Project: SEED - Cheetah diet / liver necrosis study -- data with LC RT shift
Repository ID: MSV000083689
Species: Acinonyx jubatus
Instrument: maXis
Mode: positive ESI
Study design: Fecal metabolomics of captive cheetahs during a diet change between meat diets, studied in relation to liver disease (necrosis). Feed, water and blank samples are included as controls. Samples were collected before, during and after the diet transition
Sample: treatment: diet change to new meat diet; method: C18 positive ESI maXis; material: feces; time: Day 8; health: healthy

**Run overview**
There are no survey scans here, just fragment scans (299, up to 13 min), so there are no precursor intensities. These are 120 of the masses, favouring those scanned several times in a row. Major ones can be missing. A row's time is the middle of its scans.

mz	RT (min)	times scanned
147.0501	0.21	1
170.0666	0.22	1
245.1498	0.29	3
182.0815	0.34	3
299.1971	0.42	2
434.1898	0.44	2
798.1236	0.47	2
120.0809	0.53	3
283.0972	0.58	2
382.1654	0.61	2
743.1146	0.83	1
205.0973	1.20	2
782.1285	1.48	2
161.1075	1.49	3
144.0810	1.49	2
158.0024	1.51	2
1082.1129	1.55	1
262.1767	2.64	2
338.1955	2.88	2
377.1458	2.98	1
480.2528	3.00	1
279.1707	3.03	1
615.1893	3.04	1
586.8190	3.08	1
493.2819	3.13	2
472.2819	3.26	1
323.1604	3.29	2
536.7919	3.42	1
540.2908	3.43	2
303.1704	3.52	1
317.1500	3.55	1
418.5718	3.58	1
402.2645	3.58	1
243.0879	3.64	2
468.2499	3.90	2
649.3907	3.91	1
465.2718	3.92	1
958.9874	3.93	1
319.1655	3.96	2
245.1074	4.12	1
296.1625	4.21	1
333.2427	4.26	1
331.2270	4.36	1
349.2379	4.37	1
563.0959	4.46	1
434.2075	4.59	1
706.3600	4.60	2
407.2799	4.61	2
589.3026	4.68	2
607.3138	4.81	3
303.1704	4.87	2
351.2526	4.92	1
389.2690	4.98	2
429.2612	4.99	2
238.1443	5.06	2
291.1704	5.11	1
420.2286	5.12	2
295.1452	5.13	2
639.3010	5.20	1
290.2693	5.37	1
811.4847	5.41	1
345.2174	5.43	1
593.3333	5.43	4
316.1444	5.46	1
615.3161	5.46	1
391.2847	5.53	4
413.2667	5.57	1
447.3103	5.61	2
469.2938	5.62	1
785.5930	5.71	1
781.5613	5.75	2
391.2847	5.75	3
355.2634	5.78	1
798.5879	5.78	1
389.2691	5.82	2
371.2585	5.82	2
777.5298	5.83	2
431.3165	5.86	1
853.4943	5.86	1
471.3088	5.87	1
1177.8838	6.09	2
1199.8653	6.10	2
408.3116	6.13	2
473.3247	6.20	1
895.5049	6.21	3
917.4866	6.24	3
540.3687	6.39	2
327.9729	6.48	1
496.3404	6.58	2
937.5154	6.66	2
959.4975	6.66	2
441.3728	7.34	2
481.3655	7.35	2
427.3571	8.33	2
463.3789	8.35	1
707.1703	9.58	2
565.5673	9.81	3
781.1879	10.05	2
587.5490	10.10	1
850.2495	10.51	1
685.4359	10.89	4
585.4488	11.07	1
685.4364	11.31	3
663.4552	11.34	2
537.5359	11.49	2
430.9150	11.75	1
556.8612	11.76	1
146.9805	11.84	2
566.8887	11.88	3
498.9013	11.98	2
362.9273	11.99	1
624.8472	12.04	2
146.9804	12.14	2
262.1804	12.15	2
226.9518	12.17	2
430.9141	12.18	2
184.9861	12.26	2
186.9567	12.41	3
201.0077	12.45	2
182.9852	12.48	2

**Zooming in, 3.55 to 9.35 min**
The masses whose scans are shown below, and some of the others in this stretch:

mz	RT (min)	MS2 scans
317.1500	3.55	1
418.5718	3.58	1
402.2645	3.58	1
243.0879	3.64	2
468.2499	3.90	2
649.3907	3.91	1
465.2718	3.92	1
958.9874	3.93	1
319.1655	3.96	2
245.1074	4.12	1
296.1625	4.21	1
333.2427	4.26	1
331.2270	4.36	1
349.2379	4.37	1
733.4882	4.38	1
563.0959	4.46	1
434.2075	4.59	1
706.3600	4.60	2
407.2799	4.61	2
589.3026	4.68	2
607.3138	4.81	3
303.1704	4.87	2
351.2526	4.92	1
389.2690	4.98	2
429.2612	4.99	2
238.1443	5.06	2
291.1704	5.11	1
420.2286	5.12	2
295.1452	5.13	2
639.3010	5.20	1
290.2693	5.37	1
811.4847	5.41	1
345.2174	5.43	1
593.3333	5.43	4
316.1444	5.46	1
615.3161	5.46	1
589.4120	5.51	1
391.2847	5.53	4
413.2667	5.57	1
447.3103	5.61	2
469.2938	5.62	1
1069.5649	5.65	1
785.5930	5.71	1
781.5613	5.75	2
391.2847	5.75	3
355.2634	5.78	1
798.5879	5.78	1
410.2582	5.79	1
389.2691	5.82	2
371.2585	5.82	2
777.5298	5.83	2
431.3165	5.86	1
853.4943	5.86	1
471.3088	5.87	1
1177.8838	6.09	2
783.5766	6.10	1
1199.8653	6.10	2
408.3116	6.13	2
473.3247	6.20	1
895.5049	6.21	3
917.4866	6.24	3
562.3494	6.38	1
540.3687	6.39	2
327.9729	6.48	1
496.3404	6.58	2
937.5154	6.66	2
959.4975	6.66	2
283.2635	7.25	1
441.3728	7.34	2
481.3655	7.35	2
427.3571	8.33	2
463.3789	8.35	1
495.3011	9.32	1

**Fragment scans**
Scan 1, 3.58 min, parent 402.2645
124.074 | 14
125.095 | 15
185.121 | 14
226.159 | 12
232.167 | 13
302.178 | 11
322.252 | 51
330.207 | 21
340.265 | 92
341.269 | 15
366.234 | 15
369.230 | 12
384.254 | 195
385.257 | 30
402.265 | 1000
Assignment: Ion C24H36NO4+, likely [M+H]+ of C24H35NO4; structure open.
Assigned peaks:
  m/z 226.159 C16H20N+
  m/z 322.252 C20H34O3+•
  m/z 330.207 C20H28NO3+ loss of C4H8O
  m/z 340.265 C23H34NO+ loss of CH2O3
  m/z 384.254 C24H34NO3+ loss of H2O
  m/z 402.265 C24H36NO4+ precursor

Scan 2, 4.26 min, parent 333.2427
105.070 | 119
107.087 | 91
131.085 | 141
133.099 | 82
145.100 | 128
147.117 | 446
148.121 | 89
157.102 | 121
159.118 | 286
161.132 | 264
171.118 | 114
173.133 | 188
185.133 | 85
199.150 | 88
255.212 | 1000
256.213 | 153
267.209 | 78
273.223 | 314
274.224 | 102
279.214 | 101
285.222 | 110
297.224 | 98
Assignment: The ion is C21H33O3+. Likely class: Steroids and steroid derivatives.
Assigned peaks:
  m/z 105.070 C8H9+
  m/z 131.085 C10H11+
  m/z 147.117 C11H15+
  m/z 157.102 C12H13+
  m/z 159.118 C12H15+
  m/z 161.132 C12H17+
  m/z 171.118 C13H15+
  m/z 173.133 C13H17+
  m/z 185.133 C14H17+
  m/z 255.212 C19H27+ loss of C2H6O3
  m/z 273.223 C19H29O+ loss of C2H4O2
  m/z 285.222 C20H29O+ loss of CH4O2
Possible structures for C21H32O3 [M+H]+ (probability):
  0.24 17alpha-hydroxypregnenolone, CC(=O)C1(O)CCC2C3CC=C4CC(O)CCC4(C)C3CCC21C
  0.08 CC(=O)C12OC1CC1C3CCC4CC(O)CCC4(C)C3CCC12C
  0.07 Epiandrosterone acetate, CC(=O)OC1CCC2(C)C(CCC3C4CCC(=O)C4(C)CCC32)C1
  0.05 Dihydrotestosterone acetate, CC(=O)OC1CCC2C3CCC4CC(=O)CCC4(C)C3CCC12C
  0.05 CC(=O)OC1CCC2C3CCC4CC(=O)CCC4C3(C)CCC12C
  0.51 not listed

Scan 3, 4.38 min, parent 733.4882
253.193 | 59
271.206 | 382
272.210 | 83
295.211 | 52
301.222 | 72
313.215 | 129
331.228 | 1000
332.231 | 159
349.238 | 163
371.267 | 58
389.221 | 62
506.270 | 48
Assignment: The ion is C42H69O10+. Likely class: Steroids and steroid derivatives.
Assigned peaks:
  m/z 271.206 C19H27O+
  m/z 295.211 C14H31O6+
  m/z 331.228 C21H31O3+
  m/z 349.238 C21H33O4+

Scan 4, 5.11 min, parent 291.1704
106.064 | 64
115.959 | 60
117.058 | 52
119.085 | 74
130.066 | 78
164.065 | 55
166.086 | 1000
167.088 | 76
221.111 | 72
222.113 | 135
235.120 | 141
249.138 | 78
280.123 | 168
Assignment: Ion formula probably C16H23N2O3+.
Assigned peaks:
  m/z 119.085 C9H11+
  m/z 130.066 C9H8N+
  m/z 166.086 C9H12NO2+
  m/z 222.113 C12H16NO3+ loss of C4H7N

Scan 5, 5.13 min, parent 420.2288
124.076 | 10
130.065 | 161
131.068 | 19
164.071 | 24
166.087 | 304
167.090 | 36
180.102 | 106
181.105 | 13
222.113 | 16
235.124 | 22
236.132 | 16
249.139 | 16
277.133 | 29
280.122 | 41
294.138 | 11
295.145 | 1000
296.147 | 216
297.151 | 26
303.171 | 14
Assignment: Ion formula probably C25H30N3O3+.
Assigned peaks:
  m/z 130.065 C9H8N+
  m/z 166.087 C9H12NO2+
  m/z 180.102 C10H14NO2+
  m/z 295.145 C18H19N2O2+

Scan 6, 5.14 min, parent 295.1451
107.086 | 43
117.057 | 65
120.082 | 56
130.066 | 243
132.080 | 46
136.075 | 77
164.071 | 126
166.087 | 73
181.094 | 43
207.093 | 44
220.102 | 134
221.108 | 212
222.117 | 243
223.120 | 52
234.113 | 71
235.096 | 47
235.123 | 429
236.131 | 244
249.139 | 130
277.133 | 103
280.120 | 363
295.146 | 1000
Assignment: The ion is C18H19N2O2+. Likely class: Indoles and derivatives.
Assigned peaks:
  m/z 107.086 C8H11+
  m/z 117.057 C8H7N+•
  m/z 120.082 C8H10N+
  m/z 130.066 C9H8N+
  m/z 164.071 C9H10NO2+
  m/z 166.087 C9H12NO2+
  m/z 207.093 C14H11N2+ loss of C4H8O2
  m/z 221.108 C15H13N2+ loss of C3H6O2
  m/z 235.123 C16H15N2+ loss of C2H4O2
  m/z 236.131 C16H16N2+•
  m/z 249.139 C17H17N2+ loss of CH2O2
  m/z 277.133 C18H17N2O+ loss of H2O
  m/z 280.120 C17H16N2O2+•
  m/z 295.146 C18H19N2O2+ precursor

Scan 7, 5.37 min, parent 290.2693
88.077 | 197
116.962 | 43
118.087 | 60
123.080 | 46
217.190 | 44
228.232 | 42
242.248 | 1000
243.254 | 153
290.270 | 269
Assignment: Ion formula probably C16H36NO3+. Another ion of the same compound would help confirm this.
Assigned peaks:
  m/z 118.087 C5H12NO2+
  m/z 242.248 C15H32NO+ loss of CH4O2
  m/z 290.270 C16H36NO3+ precursor

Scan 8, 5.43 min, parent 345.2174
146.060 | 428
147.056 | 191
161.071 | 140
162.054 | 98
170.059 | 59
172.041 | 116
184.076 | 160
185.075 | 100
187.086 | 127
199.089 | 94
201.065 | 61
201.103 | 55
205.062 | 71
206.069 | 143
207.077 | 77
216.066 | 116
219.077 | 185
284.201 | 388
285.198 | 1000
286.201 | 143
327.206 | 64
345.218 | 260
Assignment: Ion C20H29N2O3+, likely [M+H]+ of C20H28N2O3; structure open.
Assigned peaks:
  m/z 146.060 C9H8NO+
  m/z 147.056 C8H7N2O+
  m/z 161.071 C9H9N2O+
  m/z 162.054 C9H8NO2+
  m/z 172.041 C10H6NO2+
  m/z 184.076 C12H10NO+
  m/z 201.065 C11H9N2O2+
  m/z 201.103 C12H13N2O+
  m/z 206.069 C10H10N2O3+•
  m/z 207.077 C10H11N2O3+
  m/z 216.066 C12H10NO3+
  m/z 219.077 C11H11N2O3+
  m/z 284.201 C19H26NO+ loss of CH3NO2
  m/z 345.218 C20H29N2O3+ precursor

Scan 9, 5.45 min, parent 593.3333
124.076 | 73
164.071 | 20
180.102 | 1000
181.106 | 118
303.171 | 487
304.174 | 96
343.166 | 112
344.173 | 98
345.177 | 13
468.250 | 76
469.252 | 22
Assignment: [M+H]+ of C33H44N4O6; best candidate, uncertain: Urobilinogen, CCC1=C(C)C(Cc2[nH]c(Cc3[nH]c(CC4NC(=O)C(C)=C4CC)c(C)c3CCC(=O)O)c(CCC(=O)O)c2C)NC1=O. Likely class: Tetrapyrroles and derivatives.
Assigned peaks:
  m/z 124.076 C7H10NO+
  m/z 180.102 C10H14NO2+
  m/z 303.171 C17H23N2O3+
  m/z 343.166 C19H23N2O4+
  m/z 468.250 C26H34N3O5+
Possible structures for C33H44N4O6 [M+H]+ (probability):
  0.69 Urobilinogen, CCC1=C(C)C(Cc2[nH]c(Cc3[nH]c(CC4NC(=O)C(C)=C4CC)c(C)c3CCC(=O)O)c(CCC(=O)O)c2C)NC1=O
  0.06 CCC1=C(C)C(Cc2[nH]c(Cc3[nH]c(CC4NC(=O)C(CC)=C4C)c(C)c3CCC(=O)O)c(CCC(=O)O)c2C)NC1=O
  0.25 not listed

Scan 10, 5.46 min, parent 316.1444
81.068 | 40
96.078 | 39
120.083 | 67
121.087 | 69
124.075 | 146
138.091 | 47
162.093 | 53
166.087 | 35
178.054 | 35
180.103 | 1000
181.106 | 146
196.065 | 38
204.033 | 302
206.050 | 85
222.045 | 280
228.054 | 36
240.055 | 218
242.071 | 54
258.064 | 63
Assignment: Likely calcium adduct ion: CaC13H26NO5+.

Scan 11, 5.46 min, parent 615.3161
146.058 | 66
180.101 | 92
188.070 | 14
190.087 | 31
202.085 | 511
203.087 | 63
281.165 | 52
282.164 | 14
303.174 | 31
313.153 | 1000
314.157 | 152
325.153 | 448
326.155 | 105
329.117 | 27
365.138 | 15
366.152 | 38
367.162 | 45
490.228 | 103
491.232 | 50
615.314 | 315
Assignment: Comes out with scan 9, and the two masses fit one molecule, C33H44N4O6, as [M+H]+ there and [M+Na]+ here. [M+Na]+ of C33H44N4O6, probably Urobilinogen, CCC1=C(C)C(Cc2[nH]c(Cc3[nH]c(CC4NC(=O)C(C)=C4CC)c(C)c3CCC(=O)O)c(CCC(=O)O)c2C)NC1=O. Likely class: Tetrapyrroles and derivatives.
Assigned peaks:
  m/z 146.058 C7H9NNaO+
  m/z 202.085 C10H13NNaO2+
  m/z 281.165 C18H21N2O+
  m/z 313.153 C16H22N2NaO3+
  m/z 325.153 C17H22N2NaO3+
  m/z 367.162 C16H23N4O6+
  m/z 615.314 C33H44N4NaO6+ precursor
Possible structures for C33H44N4O6 [M+Na]+ (probability):
  0.72 Urobilinogen, CCC1=C(C)C(Cc2[nH]c(Cc3[nH]c(CC4NC(=O)C(C)=C4CC)c(C)c3CCC(=O)O)c(CCC(=O)O)c2C)NC1=O
  0.08 CCC1=C(C)C(Cc2[nH]c(Cc3[nH]c(CC4NC(=O)C(CC)=C4C)c(C)c3CCC(=O)O)c(CCC(=O)O)c2C)NC1=O
  0.20 not listed

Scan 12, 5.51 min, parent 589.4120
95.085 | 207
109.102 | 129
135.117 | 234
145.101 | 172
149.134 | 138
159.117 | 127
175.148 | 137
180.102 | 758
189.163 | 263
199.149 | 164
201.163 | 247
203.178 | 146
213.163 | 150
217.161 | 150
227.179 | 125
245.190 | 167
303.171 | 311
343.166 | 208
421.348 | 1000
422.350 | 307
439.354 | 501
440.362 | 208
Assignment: Ion formula probably C35H57O7+.

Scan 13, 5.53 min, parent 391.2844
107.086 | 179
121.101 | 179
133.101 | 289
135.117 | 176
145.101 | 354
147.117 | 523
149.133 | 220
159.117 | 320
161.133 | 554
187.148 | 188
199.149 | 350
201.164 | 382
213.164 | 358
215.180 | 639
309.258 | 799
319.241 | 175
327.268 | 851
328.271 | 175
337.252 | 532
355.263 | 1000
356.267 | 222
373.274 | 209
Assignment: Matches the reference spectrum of 12-Ketolithocholic acid. Formula C24H38O4, ion [M+H]+, structure CC(CCC(=O)O)C1CCC2C3CCC4CC(O)CCC4(C)C3CC(=O)C12C.
Assigned peaks:
  m/z 107.086 C8H11+
  m/z 121.101 C9H13+
  m/z 133.101 C10H13+
  m/z 135.117 C10H15+
  m/z 145.101 C11H13+
  m/z 147.117 C11H15+
  m/z 149.133 C11H17+
  m/z 159.117 C12H15+
  m/z 161.133 C12H17+
  m/z 187.148 C14H19+
  m/z 199.149 C15H19+
  m/z 201.164 C15H21+
  m/z 213.164 C16H21+
  m/z 215.180 C16H23+
  m/z 309.258 C23H33+
  m/z 327.268 C23H35O+ loss of CH2O2 + H2O
  m/z 337.252 C24H33O+ loss of 3 H2O
  m/z 355.263 C24H35O2+ loss of 2 H2O
  m/z 373.274 C24H37O3+ loss of H2O

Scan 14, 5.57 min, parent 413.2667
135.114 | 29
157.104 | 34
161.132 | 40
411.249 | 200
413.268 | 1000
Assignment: Comes out with scan 13, and together they fit one molecule, C24H38O4, as [M+H]+ there and [M+Na]+ here. The ion is then C24H38NaO4+.

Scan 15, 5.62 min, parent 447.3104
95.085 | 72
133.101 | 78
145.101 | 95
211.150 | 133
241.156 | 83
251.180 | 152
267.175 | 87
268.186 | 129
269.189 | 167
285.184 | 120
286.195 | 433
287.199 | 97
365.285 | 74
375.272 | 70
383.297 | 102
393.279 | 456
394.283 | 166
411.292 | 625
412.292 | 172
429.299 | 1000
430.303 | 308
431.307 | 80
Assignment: The ion is C27H43O5+.

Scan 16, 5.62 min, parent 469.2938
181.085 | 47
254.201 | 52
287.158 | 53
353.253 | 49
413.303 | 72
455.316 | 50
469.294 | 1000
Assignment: The ion is C27H42NaO5+. Likely class: Steroids and steroid derivatives. Another ion of the same compound would help confirm this.
Assigned peaks:
  m/z 181.085 C8H14NaO3+
  m/z 413.303 C25H42NaO3+ loss of C2O2
  m/z 469.294 C27H42NaO5+ precursor

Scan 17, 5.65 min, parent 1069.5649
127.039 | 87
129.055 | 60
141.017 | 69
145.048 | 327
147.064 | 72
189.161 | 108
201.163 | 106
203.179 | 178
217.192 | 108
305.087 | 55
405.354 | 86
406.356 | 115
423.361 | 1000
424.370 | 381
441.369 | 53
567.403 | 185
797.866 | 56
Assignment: Fragments with one fitting formula: 129.055 C6H9O3+, 127.039 C6H7O3+. No confident formula. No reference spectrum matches.

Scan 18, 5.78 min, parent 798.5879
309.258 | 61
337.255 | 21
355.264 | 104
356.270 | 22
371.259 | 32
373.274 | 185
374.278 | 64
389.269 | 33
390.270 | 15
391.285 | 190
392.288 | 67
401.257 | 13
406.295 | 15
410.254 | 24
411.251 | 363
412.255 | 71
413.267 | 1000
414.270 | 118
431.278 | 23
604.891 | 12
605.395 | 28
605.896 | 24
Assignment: The ion is C48H80NO8+. Another ion of the same compound would help confirm this.

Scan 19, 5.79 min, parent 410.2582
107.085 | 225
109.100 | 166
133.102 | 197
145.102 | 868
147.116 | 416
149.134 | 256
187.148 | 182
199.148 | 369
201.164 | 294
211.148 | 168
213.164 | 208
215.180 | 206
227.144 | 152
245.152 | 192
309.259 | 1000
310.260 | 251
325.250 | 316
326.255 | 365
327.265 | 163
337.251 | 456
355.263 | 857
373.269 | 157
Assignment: Fragments with one fitting formula: 145.102 C11H13+, 133.102 C10H13+, 107.085 C8H11+. No confident formula. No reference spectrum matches.

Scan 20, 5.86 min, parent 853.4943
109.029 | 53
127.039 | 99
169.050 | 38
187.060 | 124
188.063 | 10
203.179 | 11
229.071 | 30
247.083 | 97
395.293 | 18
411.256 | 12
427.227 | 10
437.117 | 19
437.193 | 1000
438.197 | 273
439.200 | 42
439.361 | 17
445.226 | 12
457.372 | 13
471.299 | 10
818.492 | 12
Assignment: The ion is C45H73O15+.

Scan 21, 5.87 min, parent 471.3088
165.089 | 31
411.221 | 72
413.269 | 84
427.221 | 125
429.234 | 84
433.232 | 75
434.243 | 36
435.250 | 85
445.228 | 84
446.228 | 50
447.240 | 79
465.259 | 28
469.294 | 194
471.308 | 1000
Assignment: The ion is C27H44NaO5+. Another ion of the same compound would help confirm this.

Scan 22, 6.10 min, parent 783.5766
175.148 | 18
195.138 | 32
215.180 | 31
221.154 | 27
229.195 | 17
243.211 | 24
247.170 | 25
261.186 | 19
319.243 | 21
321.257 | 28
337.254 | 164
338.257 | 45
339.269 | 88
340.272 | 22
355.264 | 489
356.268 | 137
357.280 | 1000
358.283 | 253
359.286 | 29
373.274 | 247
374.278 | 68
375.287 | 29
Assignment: Tentatively CC(CCC(=O)O)C1CCC2C3C(O)CC4CC(OC(=O)CCC(C)C5CCC6C7C(O)CC8CC(O)CCC8(C)C7CC(O)C56C)CCC4(C)C3CCC12C or a related isomer (C48H78O8, [M+H]+).
Assigned peaks:
  m/z 337.254 C24H33O+
  m/z 339.269 C24H35O+
  m/z 355.264 C24H35O2+
  m/z 357.280 C24H37O2+
  m/z 373.274 C24H37O3+
Possible structures for C48H78O8 [M+H]+ (probability):
  0.38 CC(CCC(=O)O)C1CCC2C3C(O)CC4CC(OC(=O)CCC(C)C5CCC6C7C(O)CC8CC(O)CCC8(C)C7CC(O)C56C)CCC4(C)C3CCC12C
  0.10 CC(CCC(=O)OC1CCC2(C)C(C1)CC(O)C1C2CC(O)C2(C)C(C(C)CCC(=O)O)CCC12)C1CCC2C3CCC4CC(O)CCC4(C)C3CC(O)C12C
  0.07 CC(CCC(=O)OC1CCC2(C)C(C1)CC(O)C1C2CC(O)C2(C)C(C(C)CCC(=O)O)CCC12)C1CCC2C3C(O)CC4CC(O)CCC4(C)C3CCC12C
  0.45 not listed

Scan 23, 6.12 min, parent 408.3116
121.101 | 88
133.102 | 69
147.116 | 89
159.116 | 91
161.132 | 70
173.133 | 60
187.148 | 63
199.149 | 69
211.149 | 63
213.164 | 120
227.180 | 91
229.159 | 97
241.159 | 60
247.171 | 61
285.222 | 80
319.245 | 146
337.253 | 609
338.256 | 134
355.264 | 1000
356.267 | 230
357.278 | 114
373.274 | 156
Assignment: Tentatively 7alpha-hydroxy-3-oxo-5beta-cholan-24-oate, CC(CCC(=O)O)C1CCC2C3C(O)CC4CC(=O)CCC4(C)C3CCC12C or a related isomer (C24H38O4, [M+NH4]+). Likely class: Steroids and steroid derivatives.
Assigned peaks:
  m/z 121.101 C9H13+
  m/z 133.102 C10H13+
  m/z 147.116 C11H15+
  m/z 159.116 C12H15+
  m/z 161.132 C12H17+
  m/z 173.133 C13H17+
  m/z 187.148 C14H19+
  m/z 199.149 C15H19+
  m/z 211.149 C16H19+
  m/z 213.164 C16H21+
  m/z 337.253 C24H33O+
  m/z 355.264 C24H35O2+ loss of 2 H2O + NH3
  m/z 373.274 C24H37O3+ loss of H2O + NH3
Possible structures for C24H38O4 [M+NH4]+ (probability):
  0.41 7alpha-hydroxy-3-oxo-5beta-cholan-24-oate, CC(CCC(=O)O)C1CCC2C3C(O)CC4CC(=O)CCC4(C)C3CCC12C
  0.24 12alpha-hydroxy-3-oxo-5beta-cholan-24-oate, CC(CCC(=O)O)C1CCC2C3CCC4CC(=O)CCC4(C)C3CC(O)C12C
  0.06 3beta-Hydroxy-11-oxo-5beta-cholan-24-oic Acid, CC(CCC(=O)O)C1CCC2C3CCC4CC(O)CCC4(C)C3C(=O)CC12C
  0.05 CC(CCC(=O)O)C1CCC2C3CC(=O)C4CC(O)CCC4(C)C3CCC12C
  0.24 not listed

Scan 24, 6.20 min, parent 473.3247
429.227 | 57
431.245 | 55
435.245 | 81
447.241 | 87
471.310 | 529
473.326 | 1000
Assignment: The ion is C27H46NaO5+. This scan alone may not settle the call.

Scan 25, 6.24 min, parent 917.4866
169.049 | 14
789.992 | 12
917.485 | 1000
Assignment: Ion formula probably C47H74NaO16+. This scan alone may not settle the call.
Assigned peaks:
  m/z 169.049 C8H9O4+
  m/z 917.485 C47H74NaO16+ precursor

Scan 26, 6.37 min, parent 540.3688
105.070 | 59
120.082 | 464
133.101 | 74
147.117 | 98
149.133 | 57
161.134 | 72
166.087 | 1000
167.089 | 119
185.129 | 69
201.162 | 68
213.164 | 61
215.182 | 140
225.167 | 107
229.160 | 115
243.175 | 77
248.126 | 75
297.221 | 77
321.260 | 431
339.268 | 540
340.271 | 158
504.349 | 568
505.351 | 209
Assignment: Level 2: Phe-DCA | C33H49NO5 | [M+H]+ | CC(CCC(=O)NC(Cc1ccccc1)C(=O)O)C1CCC2C3CCC4CC(O)CCC4(C)C3CC(O)C12C Ambiguous: Phenylalanine conjugated chenodeoxycholic acid (CC(CCC(=O)NC(Cc1ccccc1)C(=O)O)C1CCC2C3C(O)CC4CC(O)CCC4(C)C3CCC12C) fits too.
Assigned peaks:
  m/z 105.070 C8H9+
  m/z 120.082 C8H10N+
  m/z 133.101 C10H13+
  m/z 147.117 C11H15+
  m/z 149.133 C11H17+
  m/z 166.087 C9H12NO2+
  m/z 213.164 C16H21+
  m/z 243.175 C17H23O+
  m/z 297.221 C21H29O+
  m/z 339.268 C24H35O+
  m/z 504.349 C33H46NO3+ loss of 2 H2O

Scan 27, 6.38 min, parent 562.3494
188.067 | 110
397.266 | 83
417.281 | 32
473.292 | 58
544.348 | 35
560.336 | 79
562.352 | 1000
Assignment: Appears at about the same time as scan 26, and the two masses fit one molecule, C33H49NO5, as [M+H]+ there and [M+Na]+ here. Phe-DCA, CC(CCC(=O)NC(Cc1ccccc1)C(=O)O)C1CCC2C3CCC4CC(O)CCC4(C)C3CC(O)C12C or a close isomer (C33H49NO5, [M+Na]+).

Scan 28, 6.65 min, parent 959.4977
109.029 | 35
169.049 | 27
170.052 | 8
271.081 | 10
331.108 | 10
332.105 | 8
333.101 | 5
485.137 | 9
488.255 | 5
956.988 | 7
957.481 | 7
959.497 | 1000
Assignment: Ion C49H76NaO17+, likely [M+Na]+ of C49H76O17; structure open. Likely class: Prenol lipids. Another ion of the same compound would help confirm this.
Assigned peaks:
  m/z 109.029 C6H5O2+
  m/z 169.049 C8H9O4+
  m/z 271.081 C12H15O7+
  m/z 332.105 C21H16O4+•
  m/z 488.255 C29H37NaO5+•
  m/z 959.497 C49H76NaO17+ precursor

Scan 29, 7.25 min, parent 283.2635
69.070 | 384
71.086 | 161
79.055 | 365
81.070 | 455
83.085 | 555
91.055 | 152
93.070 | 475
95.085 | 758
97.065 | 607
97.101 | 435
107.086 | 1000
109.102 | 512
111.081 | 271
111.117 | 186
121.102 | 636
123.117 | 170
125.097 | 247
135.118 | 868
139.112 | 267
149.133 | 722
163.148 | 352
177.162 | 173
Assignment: Ion C18H35O2+, likely [M+H]+ of C18H34O2; structure open. Likely class: Fatty Acyls.
Assigned peaks:
  m/z 69.070 C5H9+
  m/z 71.086 C5H11+
  m/z 79.055 C6H7+
  m/z 81.070 C6H9+
  m/z 83.085 C6H11+
  m/z 91.055 C7H7+
  m/z 93.070 C7H9+
  m/z 95.085 C7H11+
  m/z 97.065 C6H9O+
  m/z 97.101 C7H13+
  m/z 107.086 C8H11+
  m/z 109.102 C8H13+
  m/z 111.081 C7H11O+
  m/z 111.117 C8H15+
  m/z 121.102 C9H13+
  m/z 123.117 C9H15+
  m/z 125.097 C8H13O+
  m/z 135.118 C10H15+
  m/z 139.112 C9H15O+
  m/z 149.133 C11H17+

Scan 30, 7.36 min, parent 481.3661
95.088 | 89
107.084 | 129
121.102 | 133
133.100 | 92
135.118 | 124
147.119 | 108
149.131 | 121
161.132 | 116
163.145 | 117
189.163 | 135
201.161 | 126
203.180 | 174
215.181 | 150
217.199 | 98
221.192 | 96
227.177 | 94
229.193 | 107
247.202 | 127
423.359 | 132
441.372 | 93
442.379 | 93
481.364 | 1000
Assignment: Ion C30H50NaO3+, likely [M+Na]+ of C30H50O3; structure open. This scan alone may not settle the call.
Assigned peaks:
  m/z 121.102 C9H13+
  m/z 189.163 C14H21+
  m/z 203.180 C15H23+
  m/z 481.364 C30H50NaO3+ precursor

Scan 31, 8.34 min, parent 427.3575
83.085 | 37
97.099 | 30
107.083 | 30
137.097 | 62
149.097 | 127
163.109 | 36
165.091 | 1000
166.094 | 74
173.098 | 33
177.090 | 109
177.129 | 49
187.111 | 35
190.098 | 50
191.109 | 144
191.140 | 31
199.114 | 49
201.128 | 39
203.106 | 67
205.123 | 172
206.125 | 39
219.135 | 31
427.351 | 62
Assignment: Ion C29H47O2+, likely [M+H]+ of C29H46O2; structure open. Likely class: Prenol lipids. This scan alone may not settle the call.
Assigned peaks:
  m/z 137.097 C9H13O+
  m/z 149.097 C10H13O+
  m/z 165.091 C10H13O2+
  m/z 177.090 C11H13O2+
  m/z 203.106 C13H15O2+
  m/z 205.123 C13H17O2+

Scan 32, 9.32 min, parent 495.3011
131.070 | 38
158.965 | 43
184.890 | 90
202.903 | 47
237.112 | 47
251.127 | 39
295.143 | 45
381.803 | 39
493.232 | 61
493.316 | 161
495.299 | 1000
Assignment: Ion formula probably C33H39N2O2+. This scan alone may not settle the call.

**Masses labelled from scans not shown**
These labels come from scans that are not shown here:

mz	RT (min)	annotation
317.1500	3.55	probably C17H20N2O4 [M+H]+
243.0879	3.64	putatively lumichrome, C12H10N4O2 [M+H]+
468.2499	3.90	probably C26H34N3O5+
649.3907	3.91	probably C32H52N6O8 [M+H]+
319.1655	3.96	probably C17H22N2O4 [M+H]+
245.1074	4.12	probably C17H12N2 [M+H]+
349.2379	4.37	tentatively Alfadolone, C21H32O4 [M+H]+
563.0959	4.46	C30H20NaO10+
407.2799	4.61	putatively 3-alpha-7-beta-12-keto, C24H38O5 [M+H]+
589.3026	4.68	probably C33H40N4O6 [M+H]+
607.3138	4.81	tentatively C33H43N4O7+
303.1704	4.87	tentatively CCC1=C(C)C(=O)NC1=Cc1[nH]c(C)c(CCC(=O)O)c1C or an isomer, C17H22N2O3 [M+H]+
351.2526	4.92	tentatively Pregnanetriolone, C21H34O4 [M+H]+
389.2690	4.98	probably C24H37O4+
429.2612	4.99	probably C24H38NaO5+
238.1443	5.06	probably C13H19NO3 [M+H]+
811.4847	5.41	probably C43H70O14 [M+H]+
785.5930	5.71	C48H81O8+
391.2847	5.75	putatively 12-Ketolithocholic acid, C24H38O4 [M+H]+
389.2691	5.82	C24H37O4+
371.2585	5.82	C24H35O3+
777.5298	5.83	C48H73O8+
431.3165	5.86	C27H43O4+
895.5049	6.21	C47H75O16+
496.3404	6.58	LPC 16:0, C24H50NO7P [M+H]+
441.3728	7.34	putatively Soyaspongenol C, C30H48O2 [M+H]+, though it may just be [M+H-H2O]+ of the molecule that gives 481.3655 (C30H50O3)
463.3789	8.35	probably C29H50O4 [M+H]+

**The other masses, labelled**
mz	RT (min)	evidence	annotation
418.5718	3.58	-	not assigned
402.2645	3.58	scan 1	probably C24H35NO4 [M+H]+
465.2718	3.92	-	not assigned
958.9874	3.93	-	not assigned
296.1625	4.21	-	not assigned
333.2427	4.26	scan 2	C21H33O3+
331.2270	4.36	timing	probably [M+H-H2O]+ of the molecule that gives 349.2379 (tentatively Alfadolone)
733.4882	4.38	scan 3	C42H69O10+
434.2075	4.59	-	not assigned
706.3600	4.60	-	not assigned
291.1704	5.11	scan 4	tentatively C16H23N2O3+
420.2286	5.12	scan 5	tentatively C25H30N3O3+
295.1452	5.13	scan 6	C18H19N2O2+
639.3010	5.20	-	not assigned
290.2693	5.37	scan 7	tentatively C16H36NO3+
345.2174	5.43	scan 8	probably C20H28N2O3 [M+H]+
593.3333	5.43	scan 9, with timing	probably [M+H]+ of the molecule that gives 615.3161 (likely Urobilinogen)
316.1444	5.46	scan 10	probably a calcium adduct ion
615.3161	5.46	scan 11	likely Urobilinogen, C33H44N4O6 [M+Na]+
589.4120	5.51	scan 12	tentatively C35H57O7+
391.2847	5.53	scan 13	putatively 12-Ketolithocholic acid, C24H38O4 [M+H]+
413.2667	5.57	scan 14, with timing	probably [M+Na]+ of the molecule that gives 391.2847 (putatively 12-Ketolithocholic acid)
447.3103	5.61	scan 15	probably C27H43O5+
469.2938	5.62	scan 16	probably C27H42NaO5+
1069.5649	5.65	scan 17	not assigned
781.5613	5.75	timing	probably [2M+H]+ of the molecule that gives 391.2847 (putatively 12-Ketolithocholic acid)
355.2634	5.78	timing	probably [M+H-2H2O]+ of the molecule that gives 391.2847 (putatively 12-Ketolithocholic acid)
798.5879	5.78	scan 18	probably C48H80NO8+
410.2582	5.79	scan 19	not assigned
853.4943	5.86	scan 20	probably C45H73O15+
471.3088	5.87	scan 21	probably C27H44NaO5+
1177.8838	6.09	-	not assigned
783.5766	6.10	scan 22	tentatively CC(CCC(=O)O)C1CCC2C3C(O)CC4CC(OC(=O)CCC(C)C5CCC6C7C(O)CC8CC(O)CCC8(C)C7CC(O)C56C)CCC4(C)C3CCC12C or an isomer, C48H78O8 [M+H]+
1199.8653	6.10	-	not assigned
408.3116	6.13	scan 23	tentatively 7alpha-hydroxy-3-oxo-5beta-cholan-24-oate or an isomer, C24H38O4 [M+NH4]+
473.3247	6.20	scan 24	probably C27H46NaO5+
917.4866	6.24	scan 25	tentatively C47H74NaO16+
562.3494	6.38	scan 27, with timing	probably [M+Na]+ of the molecule that gives 540.3687 (putatively Phe-DCA or an isomer)
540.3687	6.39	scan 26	putatively Phe-DCA or an isomer, C33H49NO5 [M+H]+
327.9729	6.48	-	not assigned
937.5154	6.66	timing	probably [M+H]+ of the molecule that gives 959.4975 (C49H76O17)
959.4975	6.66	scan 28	probably C49H76O17 [M+Na]+
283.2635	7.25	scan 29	probably C18H34O2 [M+H]+
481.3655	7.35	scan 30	probably C30H50O3 [M+Na]+
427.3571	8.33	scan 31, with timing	probably [M+H-2H2O]+ of the molecule that gives 463.3789 (C29H50O4)
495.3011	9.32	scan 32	tentatively C33H39N2O2+

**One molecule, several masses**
- At 4.37 min, 2 masses probably come from one molecule, tentatively Alfadolone (C21H32O4): 349.2379 [M+H]+ and 331.2270 [M+H-H2O]+.
- At 5.46 min, 2 masses probably come from one molecule, likely Urobilinogen (C33H44N4O6): 615.3161 [M+Na]+ and 593.3333 [M+H]+.
- At 5.53 min, 2 masses probably come from one molecule, putatively 12-Ketolithocholic acid (C24H38O4): 391.2847 [M+H]+ and 413.2667 [M+Na]+.
- At 5.75 min, 3 masses probably come from one molecule, putatively 12-Ketolithocholic acid (C24H38O4): 391.2847 [M+H]+, 355.2634 [M+H-2H2O]+ and 781.5613 [2M+H]+.
- At 6.39 min, 2 masses probably come from one molecule, putatively Phe-DCA or an isomer (C33H49NO5): 540.3687 [M+H]+ and 562.3494 [M+Na]+.
- At 6.66 min, 2 masses probably come from one molecule, C49H76O17: 959.4975 [M+Na]+ and 937.5154 [M+H]+.
- At 8.35 min, 2 masses probably come from one molecule, C29H50O4: 463.3789 [M+H]+ and 427.3571 [M+H-2H2O]+.